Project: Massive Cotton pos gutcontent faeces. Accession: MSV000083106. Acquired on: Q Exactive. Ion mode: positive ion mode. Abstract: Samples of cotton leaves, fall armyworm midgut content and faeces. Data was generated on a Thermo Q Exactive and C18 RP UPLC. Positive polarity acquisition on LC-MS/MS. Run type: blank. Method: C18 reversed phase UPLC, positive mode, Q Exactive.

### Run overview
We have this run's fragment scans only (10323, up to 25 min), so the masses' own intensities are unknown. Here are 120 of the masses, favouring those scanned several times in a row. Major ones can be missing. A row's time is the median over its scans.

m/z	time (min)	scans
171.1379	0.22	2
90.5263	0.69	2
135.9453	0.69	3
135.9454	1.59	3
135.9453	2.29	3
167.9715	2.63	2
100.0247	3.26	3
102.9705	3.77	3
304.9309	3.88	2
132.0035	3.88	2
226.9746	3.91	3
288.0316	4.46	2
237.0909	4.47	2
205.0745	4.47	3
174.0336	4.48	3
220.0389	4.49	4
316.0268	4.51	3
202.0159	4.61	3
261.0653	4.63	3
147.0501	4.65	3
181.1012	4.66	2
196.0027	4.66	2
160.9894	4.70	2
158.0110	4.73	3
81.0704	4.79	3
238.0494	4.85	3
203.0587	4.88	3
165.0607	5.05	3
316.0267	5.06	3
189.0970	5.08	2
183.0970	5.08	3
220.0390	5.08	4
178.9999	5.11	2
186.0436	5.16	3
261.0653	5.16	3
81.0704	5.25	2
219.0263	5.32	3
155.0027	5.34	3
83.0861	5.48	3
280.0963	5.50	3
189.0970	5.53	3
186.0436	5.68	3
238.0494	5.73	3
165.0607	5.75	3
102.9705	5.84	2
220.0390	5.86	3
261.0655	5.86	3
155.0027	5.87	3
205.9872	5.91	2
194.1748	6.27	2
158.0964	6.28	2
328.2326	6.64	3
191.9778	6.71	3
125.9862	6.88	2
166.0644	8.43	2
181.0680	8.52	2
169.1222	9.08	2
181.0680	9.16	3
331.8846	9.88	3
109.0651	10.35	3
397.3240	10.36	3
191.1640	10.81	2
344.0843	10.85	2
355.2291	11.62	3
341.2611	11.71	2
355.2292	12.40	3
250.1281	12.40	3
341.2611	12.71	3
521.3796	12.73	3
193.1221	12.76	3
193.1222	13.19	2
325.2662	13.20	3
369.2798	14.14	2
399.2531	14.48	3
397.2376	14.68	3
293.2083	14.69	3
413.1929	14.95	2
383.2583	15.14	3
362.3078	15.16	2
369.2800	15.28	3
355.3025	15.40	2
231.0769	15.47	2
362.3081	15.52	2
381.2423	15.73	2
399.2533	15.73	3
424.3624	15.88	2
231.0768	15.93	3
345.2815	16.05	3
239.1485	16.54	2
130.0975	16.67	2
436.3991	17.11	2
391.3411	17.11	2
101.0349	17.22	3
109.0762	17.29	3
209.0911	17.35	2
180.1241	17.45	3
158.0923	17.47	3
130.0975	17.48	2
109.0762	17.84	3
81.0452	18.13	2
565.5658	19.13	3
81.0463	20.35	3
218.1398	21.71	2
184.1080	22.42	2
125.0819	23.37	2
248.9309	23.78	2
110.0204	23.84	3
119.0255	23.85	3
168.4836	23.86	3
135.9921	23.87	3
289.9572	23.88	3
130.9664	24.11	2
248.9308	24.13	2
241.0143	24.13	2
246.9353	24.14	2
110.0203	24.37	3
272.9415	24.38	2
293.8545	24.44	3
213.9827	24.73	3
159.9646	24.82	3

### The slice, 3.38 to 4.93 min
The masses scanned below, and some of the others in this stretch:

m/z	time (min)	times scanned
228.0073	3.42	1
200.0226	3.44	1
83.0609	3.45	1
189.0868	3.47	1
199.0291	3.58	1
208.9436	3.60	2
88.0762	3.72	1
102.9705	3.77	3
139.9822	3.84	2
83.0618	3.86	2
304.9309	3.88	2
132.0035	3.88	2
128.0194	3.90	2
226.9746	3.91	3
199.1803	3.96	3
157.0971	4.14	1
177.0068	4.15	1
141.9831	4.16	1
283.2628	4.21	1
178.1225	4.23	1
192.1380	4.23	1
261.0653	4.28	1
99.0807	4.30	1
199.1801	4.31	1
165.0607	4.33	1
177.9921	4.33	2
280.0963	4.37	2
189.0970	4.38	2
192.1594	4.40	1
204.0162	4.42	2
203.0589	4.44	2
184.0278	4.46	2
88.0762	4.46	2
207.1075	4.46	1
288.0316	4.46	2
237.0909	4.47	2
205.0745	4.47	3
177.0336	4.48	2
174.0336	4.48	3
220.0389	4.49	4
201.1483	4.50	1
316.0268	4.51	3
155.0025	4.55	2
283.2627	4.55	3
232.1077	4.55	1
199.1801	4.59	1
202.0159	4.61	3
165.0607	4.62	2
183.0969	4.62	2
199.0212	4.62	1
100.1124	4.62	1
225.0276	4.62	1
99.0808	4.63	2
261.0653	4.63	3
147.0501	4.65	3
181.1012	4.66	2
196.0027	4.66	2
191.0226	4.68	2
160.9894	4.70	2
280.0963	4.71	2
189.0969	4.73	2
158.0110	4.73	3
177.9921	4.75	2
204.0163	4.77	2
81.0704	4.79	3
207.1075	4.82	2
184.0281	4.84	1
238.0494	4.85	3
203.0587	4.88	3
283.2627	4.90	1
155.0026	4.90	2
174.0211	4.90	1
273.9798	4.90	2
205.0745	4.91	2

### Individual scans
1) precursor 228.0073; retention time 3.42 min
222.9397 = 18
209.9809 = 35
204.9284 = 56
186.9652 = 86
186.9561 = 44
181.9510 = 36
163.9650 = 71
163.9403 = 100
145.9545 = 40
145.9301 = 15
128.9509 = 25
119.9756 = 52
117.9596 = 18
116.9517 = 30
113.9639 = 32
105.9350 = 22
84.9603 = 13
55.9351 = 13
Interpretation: Likely inorganic or metal-containing ion. Estimated probability 0.80.

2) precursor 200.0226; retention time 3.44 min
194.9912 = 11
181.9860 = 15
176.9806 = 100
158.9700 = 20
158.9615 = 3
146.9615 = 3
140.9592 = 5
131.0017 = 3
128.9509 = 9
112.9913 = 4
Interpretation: Likely inorganic or metal-containing ion. Estimated probability 0.80.

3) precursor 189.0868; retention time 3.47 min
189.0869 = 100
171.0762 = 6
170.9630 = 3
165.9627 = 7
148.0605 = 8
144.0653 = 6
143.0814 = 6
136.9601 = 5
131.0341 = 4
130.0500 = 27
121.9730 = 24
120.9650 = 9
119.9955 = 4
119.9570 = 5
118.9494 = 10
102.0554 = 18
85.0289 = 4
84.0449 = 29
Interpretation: Ion C7H13N2O4+, likely [M+H]+ of C7H12N2O4; structure open. Estimated probability 0.91.
Possible structures for C7H12N2O4 [M+H]+ (probability): 2-(1-aminoethylideneamino)pentanedioic acid, CC(N)=NC(CCC(=O)O)C(=O)O (44%); 2-(ethyldiazenyl)pentanedioic acid, CCN=NC(CCC(=O)O)C(=O)O (6%); 2-(methyliminomethylamino)pentanedioic acid, CN=CNC(CCC(=O)O)C(=O)O (5%); none of these (45%)
Assigned peaks: 84.0449 = C4H6NO+; 85.0289 = C4H5O2+; 102.0554 = C4H8NO2+ (loss of C3H5NO2); 130.0500 = C5H8NO3+ (loss of C2H5NO); 131.0341 = C5H7O4+ (loss of C2H6N2); 143.0814 = C6H11N2O2+ (loss of CH2O2); 144.0653 = C6H10NO3+ (loss of CH3NO); 148.0605 = C5H10NO4+ (loss of C2H3N); 171.0762 = C7H11N2O3+ (loss of H2O); 189.0869 = precursor

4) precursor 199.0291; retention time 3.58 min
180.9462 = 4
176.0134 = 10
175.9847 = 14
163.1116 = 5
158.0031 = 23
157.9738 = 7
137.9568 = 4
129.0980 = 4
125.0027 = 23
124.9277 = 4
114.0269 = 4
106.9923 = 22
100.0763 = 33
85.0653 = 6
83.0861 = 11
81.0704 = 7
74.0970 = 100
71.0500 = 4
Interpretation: No annotation.

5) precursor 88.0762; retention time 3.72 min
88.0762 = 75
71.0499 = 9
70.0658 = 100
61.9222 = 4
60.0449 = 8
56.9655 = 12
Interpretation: Ion C4H10NO+, likely [M+H]+ of C4H9NO; structure open. Estimated probability 0.92.
Assigned peaks: 60.0449 = C2H6NO+ (loss of C2H4); 70.0658 = C4H8N+ (loss of H2O); 71.0499 = C4H7O+ (loss of NH3); 88.0762 = precursor

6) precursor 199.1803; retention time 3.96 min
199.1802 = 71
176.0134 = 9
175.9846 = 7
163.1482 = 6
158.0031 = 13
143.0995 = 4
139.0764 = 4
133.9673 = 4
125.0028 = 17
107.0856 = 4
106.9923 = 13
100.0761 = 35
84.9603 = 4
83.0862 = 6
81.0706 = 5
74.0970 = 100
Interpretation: Ion C11H23N2O+, likely [M+H]+ of C11H22N2O; structure open. Estimated probability 0.96.
Possible structures for C11H22N2O [M+H]+ (probability): 3-cyclohexyl-1,1-diethylurea, CCN(CC)C(=O)NC1CCCCC1 (31%); none of these (69%)
Assigned peaks: 74.0970 = C4H12N+; 81.0706 = C6H9+; 83.0862 = C6H11+; 100.0761 = C5H10NO+ (loss of C6H13N); 199.1802 = precursor

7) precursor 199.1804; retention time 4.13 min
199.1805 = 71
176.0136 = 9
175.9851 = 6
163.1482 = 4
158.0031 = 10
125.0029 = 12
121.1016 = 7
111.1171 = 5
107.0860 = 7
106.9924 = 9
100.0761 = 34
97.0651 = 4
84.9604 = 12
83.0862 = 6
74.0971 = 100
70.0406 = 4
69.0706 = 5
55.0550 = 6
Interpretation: Ion C11H23N2O+, likely [M+H]+ of C11H22N2O; structure open. Estimated probability 0.94.
Possible structures for C11H22N2O [M+H]+ (probability): 3-cyclohexyl-1,1-diethylurea, CCN(CC)C(=O)NC1CCCCC1 (31%); none of these (69%)
Assigned peaks: 55.0550 = C4H7+; 69.0706 = C5H9+; 74.0971 = C4H12N+; 83.0862 = C6H11+; 97.0651 = C6H9O+; 100.0761 = C5H10NO+ (loss of C6H13N); 107.0860 = C8H11+; 111.1171 = C8H15+ (loss of C3H8N2O); 121.1016 = C9H13+; 199.1805 = precursor

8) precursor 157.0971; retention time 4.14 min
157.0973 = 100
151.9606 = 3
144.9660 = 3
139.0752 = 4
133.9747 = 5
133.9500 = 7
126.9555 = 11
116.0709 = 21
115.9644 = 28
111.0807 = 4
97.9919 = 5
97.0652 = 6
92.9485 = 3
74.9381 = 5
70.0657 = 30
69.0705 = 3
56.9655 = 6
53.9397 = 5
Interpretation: Composition C7H13N2O2+; not identified further.

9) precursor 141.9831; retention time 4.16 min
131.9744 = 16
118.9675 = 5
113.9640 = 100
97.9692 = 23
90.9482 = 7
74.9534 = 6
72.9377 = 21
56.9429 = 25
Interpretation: Likely inorganic or metal-containing ion. Estimated probability 0.80.

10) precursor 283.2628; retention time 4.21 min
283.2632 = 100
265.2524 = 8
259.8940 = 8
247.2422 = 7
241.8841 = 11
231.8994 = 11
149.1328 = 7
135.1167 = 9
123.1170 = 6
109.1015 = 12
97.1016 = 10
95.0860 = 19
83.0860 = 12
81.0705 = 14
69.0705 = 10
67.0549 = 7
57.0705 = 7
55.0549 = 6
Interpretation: Ion C18H35O2+, likely [M+H]+ of C18H34O2; structure open. Estimated probability 0.70.
Assigned peaks: 55.0549 = C4H7+; 57.0705 = C4H9+; 67.0549 = C5H7+; 69.0705 = C5H9+; 81.0705 = C6H9+; 83.0860 = C6H11+; 95.0860 = C7H11+; 97.1016 = C7H13+; 109.1015 = C8H13+; 123.1170 = C9H15+; 135.1167 = C10H15+; 149.1328 = C11H17+; 247.2422 = C18H31+ (loss of 2 H2O); 265.2524 = C18H33O+ (loss of H2O); 283.2632 = precursor

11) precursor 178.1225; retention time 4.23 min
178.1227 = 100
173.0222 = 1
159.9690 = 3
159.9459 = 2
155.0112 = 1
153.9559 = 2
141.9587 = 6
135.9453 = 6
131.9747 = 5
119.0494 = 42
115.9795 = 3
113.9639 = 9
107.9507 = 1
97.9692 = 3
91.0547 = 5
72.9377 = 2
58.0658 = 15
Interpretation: Ion C11H16NO+, likely [M+H]+ of C11H15NO; structure open. Estimated probability 0.98.
Assigned peaks: 58.0658 = C3H8N+; 91.0547 = C7H7+ (loss of C4H9NO); 119.0494 = C8H7O+ (loss of C3H9N); 178.1227 = precursor

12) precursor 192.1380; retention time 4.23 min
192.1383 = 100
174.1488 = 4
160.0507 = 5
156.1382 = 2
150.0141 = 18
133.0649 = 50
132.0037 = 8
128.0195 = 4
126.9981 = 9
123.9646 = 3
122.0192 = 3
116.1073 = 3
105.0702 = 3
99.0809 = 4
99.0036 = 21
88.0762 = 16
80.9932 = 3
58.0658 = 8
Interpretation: Ion C12H18NO+, likely [M+H]+ of C12H17NO; structure open. Estimated probability 0.81.
Assigned peaks: 58.0658 = C3H8N+; 88.0762 = C4H10NO+; 99.0809 = C6H11O+ (loss of C6H7N); 105.0702 = C8H9+ (loss of C4H9NO); 116.1073 = C6H14NO+ (loss of C6H4); 133.0649 = C9H9O+ (loss of C3H9N); 192.1383 = precursor

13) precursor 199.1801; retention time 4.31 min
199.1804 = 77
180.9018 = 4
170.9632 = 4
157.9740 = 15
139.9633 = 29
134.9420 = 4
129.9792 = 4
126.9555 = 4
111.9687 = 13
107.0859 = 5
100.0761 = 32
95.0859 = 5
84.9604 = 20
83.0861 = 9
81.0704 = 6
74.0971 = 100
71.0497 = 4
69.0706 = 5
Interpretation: Ion C11H23N2O+, likely [M+H]+ of C11H22N2O; structure open. Estimated probability 0.90.
Possible structures for C11H22N2O [M+H]+ (probability): 3-cyclohexyl-1,1-diethylurea, CCN(CC)C(=O)NC1CCCCC1 (29%); none of these (71%)
Assigned peaks: 69.0706 = C5H9+; 71.0497 = C4H7O+; 74.0971 = C4H12N+; 81.0704 = C6H9+; 83.0861 = C6H11+; 95.0859 = C7H11+; 100.0761 = C5H10NO+ (loss of C6H13N); 107.0859 = C8H11+; 199.1804 = precursor

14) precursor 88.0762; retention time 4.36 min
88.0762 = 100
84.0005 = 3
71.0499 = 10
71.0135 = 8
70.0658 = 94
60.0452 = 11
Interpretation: Ion C4H10NO+, likely [M+H]+ of C4H9NO; structure open. Estimated probability 0.97.
Possible structures for C4H9NO [M+H]+ (probability): 2-(1-Aziridinyl)ethanol, OCCN1CC1 (22%); pyrrolidin-3-ol, OC1CCNC1 (6%); 3-aminobutan-2-one, CC(=O)C(C)N (5%); none of these (67%)
Assigned peaks: 60.0452 = C2H6NO+ (loss of C2H4); 70.0658 = C4H8N+ (loss of H2O); 71.0499 = C4H7O+ (loss of NH3); 88.0762 = precursor

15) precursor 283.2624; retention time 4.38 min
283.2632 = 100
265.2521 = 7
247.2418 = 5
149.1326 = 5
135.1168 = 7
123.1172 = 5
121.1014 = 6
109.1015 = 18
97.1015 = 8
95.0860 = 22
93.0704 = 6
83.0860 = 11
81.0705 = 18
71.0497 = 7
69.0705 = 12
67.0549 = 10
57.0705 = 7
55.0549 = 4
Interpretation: Ion C18H35O2+, likely [M+H]+ of C18H34O2; structure open. Estimated probability 0.79.
Assigned peaks: 55.0549 = C4H7+; 57.0705 = C4H9+; 67.0549 = C5H7+; 69.0705 = C5H9+; 71.0497 = C4H7O+; 81.0705 = C6H9+; 83.0860 = C6H11+; 93.0704 = C7H9+; 95.0860 = C7H11+; 97.1015 = C7H13+; 109.1015 = C8H13+; 121.1014 = C9H13+; 123.1172 = C9H15+; 135.1168 = C10H15+; 149.1326 = C11H17+; 247.2418 = C18H31+ (loss of 2 H2O); 283.2632 = precursor

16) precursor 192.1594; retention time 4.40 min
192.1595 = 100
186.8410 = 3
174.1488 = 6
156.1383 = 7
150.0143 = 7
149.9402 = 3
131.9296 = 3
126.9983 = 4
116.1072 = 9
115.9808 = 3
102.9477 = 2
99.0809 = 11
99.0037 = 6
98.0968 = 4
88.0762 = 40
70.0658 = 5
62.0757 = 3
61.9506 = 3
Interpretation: Ion C9H22NO3+, likely [M+H]+ of C9H21NO3; structure open. Estimated probability 0.85.
Possible structures for C9H21NO3 [M+H]+ (probability): Triisopropanolamine, CC(O)CN(CC(C)O)CC(C)O (39%); 3-[3-(2-methoxyethoxy)propylamino]propan-1-ol, COCCOCCCNCCCO (4%); none of these (57%)
Assigned peaks: 70.0658 = C4H8N+; 88.0762 = C4H10NO+; 98.0968 = C6H12N+; 99.0809 = C6H11O+; 116.1072 = C6H14NO+ (loss of C3H8O2); 156.1383 = C9H18NO+ (loss of 2 H2O); 174.1488 = C9H20NO2+ (loss of H2O); 192.1595 = precursor

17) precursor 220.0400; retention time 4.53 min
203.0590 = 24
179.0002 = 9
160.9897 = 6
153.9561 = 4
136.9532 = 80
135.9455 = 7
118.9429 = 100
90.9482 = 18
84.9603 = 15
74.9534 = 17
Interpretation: Likely inorganic or metal-containing ion. Estimated probability 0.80.

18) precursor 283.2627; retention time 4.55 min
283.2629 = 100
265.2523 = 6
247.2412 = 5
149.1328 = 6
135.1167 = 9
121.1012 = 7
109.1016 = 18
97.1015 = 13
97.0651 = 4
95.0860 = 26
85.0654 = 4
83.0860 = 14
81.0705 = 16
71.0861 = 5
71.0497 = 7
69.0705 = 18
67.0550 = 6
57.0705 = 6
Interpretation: Ion C18H35O2+, likely [M+H]+ of C18H34O2; structure open. Estimated probability 0.78.
Assigned peaks: 57.0705 = C4H9+; 67.0550 = C5H7+; 69.0705 = C5H9+; 71.0497 = C4H7O+; 71.0861 = C5H11+; 81.0705 = C6H9+; 83.0860 = C6H11+; 85.0654 = C5H9O+; 95.0860 = C7H11+; 97.0651 = C6H9O+; 97.1015 = C7H13+; 109.1016 = C8H13+; 121.1012 = C9H13+; 135.1167 = C10H15+; 149.1328 = C11H17+; 265.2523 = C18H33O+ (loss of H2O); 283.2629 = precursor

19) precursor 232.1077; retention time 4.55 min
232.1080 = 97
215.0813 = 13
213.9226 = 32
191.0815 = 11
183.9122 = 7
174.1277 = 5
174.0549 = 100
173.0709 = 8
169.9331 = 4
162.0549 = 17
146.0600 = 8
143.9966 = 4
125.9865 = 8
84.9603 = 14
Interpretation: Composition C12H14N3O2+; not identified further. Estimated probability 0.99.
Assigned peaks: 146.0600 = C9H8NO+ (loss of C3H6N2O); 162.0549 = C9H8NO2+ (loss of C3H6N2); 173.0709 = C10H9N2O+ (loss of C2H5NO); 174.0549 = C10H8NO2+ (loss of C2H6N2); 191.0815 = C10H11N2O2+ (loss of C2H3N); 215.0813 = C12H11N2O2+ (loss of NH3); 232.1080 = precursor

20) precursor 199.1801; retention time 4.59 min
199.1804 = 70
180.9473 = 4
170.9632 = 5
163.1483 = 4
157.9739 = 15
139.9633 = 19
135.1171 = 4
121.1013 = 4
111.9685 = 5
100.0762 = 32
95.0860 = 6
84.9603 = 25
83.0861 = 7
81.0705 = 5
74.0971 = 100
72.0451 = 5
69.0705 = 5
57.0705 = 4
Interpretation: Ion C11H23N2O+, likely [M+H]+ of C11H22N2O; structure open. Estimated probability 0.93.
Possible structures for C11H22N2O [M+H]+ (probability): 3-cyclohexyl-1,1-diethylurea, CCN(CC)C(=O)NC1CCCCC1 (30%); none of these (70%)
Assigned peaks: 69.0705 = C5H9+; 72.0451 = C3H6NO+; 74.0971 = C4H12N+; 81.0705 = C6H9+; 83.0861 = C6H11+; 95.0860 = C7H11+; 100.0762 = C5H10NO+ (loss of C6H13N); 121.1013 = C9H13+; 199.1804 = precursor

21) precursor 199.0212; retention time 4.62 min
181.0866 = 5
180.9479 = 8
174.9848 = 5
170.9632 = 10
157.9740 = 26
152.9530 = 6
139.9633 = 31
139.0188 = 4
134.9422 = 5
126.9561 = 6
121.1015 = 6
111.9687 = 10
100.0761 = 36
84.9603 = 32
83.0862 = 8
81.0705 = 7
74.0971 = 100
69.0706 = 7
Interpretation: Tentative composition C6H8NaO6+. Much of the strong signal is not assigned to this ion.

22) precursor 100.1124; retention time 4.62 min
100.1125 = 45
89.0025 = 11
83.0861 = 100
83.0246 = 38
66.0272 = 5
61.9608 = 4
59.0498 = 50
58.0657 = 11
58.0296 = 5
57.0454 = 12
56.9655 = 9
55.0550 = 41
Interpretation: Ion C6H14N+, likely [M+H]+ of C6H13N; structure open. Estimated probability 0.81.
Possible structures for C6H13N [M+H]+ (probability): Cyclohexylamine, NC1CCCCC1 (42%); 1,2-dimethylcyclobutan-1-amine, CC1CCC1(C)N (3%); none of these (55%)
Assigned peaks: 55.0550 = C4H7+ (loss of C2H7N); 58.0657 = C3H8N+ (loss of C3H6); 83.0861 = C6H11+ (loss of NH3); 100.1125 = precursor

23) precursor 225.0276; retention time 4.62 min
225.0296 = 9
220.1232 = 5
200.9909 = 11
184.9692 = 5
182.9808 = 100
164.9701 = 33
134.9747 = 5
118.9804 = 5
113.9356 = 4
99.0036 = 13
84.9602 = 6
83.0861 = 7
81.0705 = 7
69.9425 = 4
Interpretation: Likely inorganic or metal-containing ion. Estimated probability 0.80.

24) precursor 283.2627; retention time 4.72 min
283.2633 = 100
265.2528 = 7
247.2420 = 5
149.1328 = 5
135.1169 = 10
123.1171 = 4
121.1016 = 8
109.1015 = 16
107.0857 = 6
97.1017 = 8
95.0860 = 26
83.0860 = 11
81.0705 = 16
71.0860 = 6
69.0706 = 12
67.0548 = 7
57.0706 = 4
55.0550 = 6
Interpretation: Ion C18H35O2+, likely [M+H]+ of C18H34O2; structure open. Estimated probability 0.80.
Assigned peaks: 55.0550 = C4H7+; 57.0706 = C4H9+; 67.0548 = C5H7+; 69.0706 = C5H9+; 71.0860 = C5H11+; 81.0705 = C6H9+; 83.0860 = C6H11+; 95.0860 = C7H11+; 97.1017 = C7H13+; 107.0857 = C8H11+; 109.1015 = C8H13+; 121.1016 = C9H13+; 123.1171 = C9H15+; 135.1169 = C10H15+; 149.1328 = C11H17+; 247.2420 = C18H31+ (loss of 2 H2O); 265.2528 = C18H33O+ (loss of H2O); 283.2633 = precursor

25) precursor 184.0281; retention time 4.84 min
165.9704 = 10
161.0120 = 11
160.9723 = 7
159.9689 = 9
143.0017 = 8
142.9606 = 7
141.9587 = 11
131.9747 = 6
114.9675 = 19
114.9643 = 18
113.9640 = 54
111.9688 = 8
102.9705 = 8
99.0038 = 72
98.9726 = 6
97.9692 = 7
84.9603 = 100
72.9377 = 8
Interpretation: Likely inorganic or metal-containing ion. Estimated probability 0.80.

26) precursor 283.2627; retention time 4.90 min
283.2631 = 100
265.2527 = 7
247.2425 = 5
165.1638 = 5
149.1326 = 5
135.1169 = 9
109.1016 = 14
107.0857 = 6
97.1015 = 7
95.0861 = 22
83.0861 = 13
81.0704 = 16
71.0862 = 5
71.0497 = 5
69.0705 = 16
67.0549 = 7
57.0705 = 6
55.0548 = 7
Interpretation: Ion C18H35O2+, likely [M+H]+ of C18H34O2; structure open. Estimated probability 0.80.
Assigned peaks: 55.0548 = C4H7+; 57.0705 = C4H9+; 67.0549 = C5H7+; 69.0705 = C5H9+; 71.0497 = C4H7O+; 71.0862 = C5H11+; 81.0704 = C6H9+; 83.0861 = C6H11+; 95.0861 = C7H11+; 97.1015 = C7H13+; 107.0857 = C8H11+; 109.1016 = C8H13+; 135.1169 = C10H15+; 149.1326 = C11H17+; 165.1638 = C12H21+; 247.2425 = C18H31+ (loss of 2 H2O); 265.2527 = C18H33O+ (loss of H2O); 283.2631 = precursor

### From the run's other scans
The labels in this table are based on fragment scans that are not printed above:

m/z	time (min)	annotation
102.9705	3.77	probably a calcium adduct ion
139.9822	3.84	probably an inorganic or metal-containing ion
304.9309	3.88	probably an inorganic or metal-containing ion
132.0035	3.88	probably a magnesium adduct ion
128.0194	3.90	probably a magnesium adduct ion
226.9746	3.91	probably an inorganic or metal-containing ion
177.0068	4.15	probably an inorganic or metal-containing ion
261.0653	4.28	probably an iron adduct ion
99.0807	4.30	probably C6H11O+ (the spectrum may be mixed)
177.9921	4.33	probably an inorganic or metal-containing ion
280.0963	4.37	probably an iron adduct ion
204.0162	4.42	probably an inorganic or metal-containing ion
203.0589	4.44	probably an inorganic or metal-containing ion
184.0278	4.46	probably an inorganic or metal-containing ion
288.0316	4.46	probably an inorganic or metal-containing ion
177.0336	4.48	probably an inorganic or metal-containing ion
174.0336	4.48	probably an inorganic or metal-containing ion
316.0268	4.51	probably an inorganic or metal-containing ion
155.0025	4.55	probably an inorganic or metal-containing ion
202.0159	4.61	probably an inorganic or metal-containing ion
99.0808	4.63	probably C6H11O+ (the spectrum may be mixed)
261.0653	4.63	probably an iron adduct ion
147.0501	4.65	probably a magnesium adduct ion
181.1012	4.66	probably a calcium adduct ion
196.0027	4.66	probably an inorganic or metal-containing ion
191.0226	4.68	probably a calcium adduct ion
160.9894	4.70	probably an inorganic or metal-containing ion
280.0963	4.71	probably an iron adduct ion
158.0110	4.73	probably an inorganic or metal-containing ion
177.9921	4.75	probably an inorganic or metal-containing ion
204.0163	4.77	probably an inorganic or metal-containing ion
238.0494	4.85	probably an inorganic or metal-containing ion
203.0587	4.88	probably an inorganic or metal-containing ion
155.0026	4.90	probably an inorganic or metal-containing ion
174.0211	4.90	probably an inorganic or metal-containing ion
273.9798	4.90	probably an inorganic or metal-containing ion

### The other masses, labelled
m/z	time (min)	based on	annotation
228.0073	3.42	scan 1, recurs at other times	probably an inorganic or metal-containing ion (perhaps background, or a peak's tail)
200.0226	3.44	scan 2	probably an inorganic or metal-containing ion
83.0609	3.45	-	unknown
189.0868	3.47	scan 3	probably C7H12N2O4 [M+H]+
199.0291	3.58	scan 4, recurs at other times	unknown (perhaps background, or a peak's tail)
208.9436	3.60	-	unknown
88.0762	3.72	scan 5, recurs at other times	probably C4H9NO [M+H]+ (perhaps background, or a peak's tail)
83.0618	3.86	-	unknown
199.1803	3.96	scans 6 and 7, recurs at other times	probably C11H22N2O [M+H]+ (perhaps background, or a peak's tail)
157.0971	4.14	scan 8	probably C7H13N2O2+
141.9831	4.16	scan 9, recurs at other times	probably an inorganic or metal-containing ion (perhaps background, or a peak's tail)
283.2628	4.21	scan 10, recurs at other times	probably C18H34O2 [M+H]+ (perhaps background, or a peak's tail)
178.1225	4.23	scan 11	probably C11H15NO [M+H]+
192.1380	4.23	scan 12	probably C12H17NO [M+H]+
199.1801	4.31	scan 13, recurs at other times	probably C11H22N2O [M+H]+ (perhaps background, or a peak's tail)
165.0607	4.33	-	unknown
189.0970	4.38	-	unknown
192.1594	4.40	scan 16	probably C9H21NO3 [M+H]+
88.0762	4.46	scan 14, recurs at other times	probably C4H9NO [M+H]+ (perhaps background, or a peak's tail)
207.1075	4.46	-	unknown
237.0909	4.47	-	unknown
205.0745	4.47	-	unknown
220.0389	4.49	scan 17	probably an inorganic or metal-containing ion
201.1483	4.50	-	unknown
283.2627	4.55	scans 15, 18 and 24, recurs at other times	probably C18H34O2 [M+H]+ (perhaps background, or a peak's tail)
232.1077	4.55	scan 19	C12H14N3O2+
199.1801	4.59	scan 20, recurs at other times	probably C11H22N2O [M+H]+ (perhaps background, or a peak's tail)
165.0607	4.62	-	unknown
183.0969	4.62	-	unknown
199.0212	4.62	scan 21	tentatively C6H8NaO6+ (the spectrum may be mixed)
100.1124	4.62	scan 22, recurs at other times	probably C6H13N [M+H]+ (perhaps background, or a peak's tail)
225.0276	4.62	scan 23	probably an inorganic or metal-containing ion
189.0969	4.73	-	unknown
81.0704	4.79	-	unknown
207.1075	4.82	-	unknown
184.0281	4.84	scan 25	probably an inorganic or metal-containing ion
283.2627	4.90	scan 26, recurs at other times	probably C18H34O2 [M+H]+ (perhaps background, or a peak's tail)
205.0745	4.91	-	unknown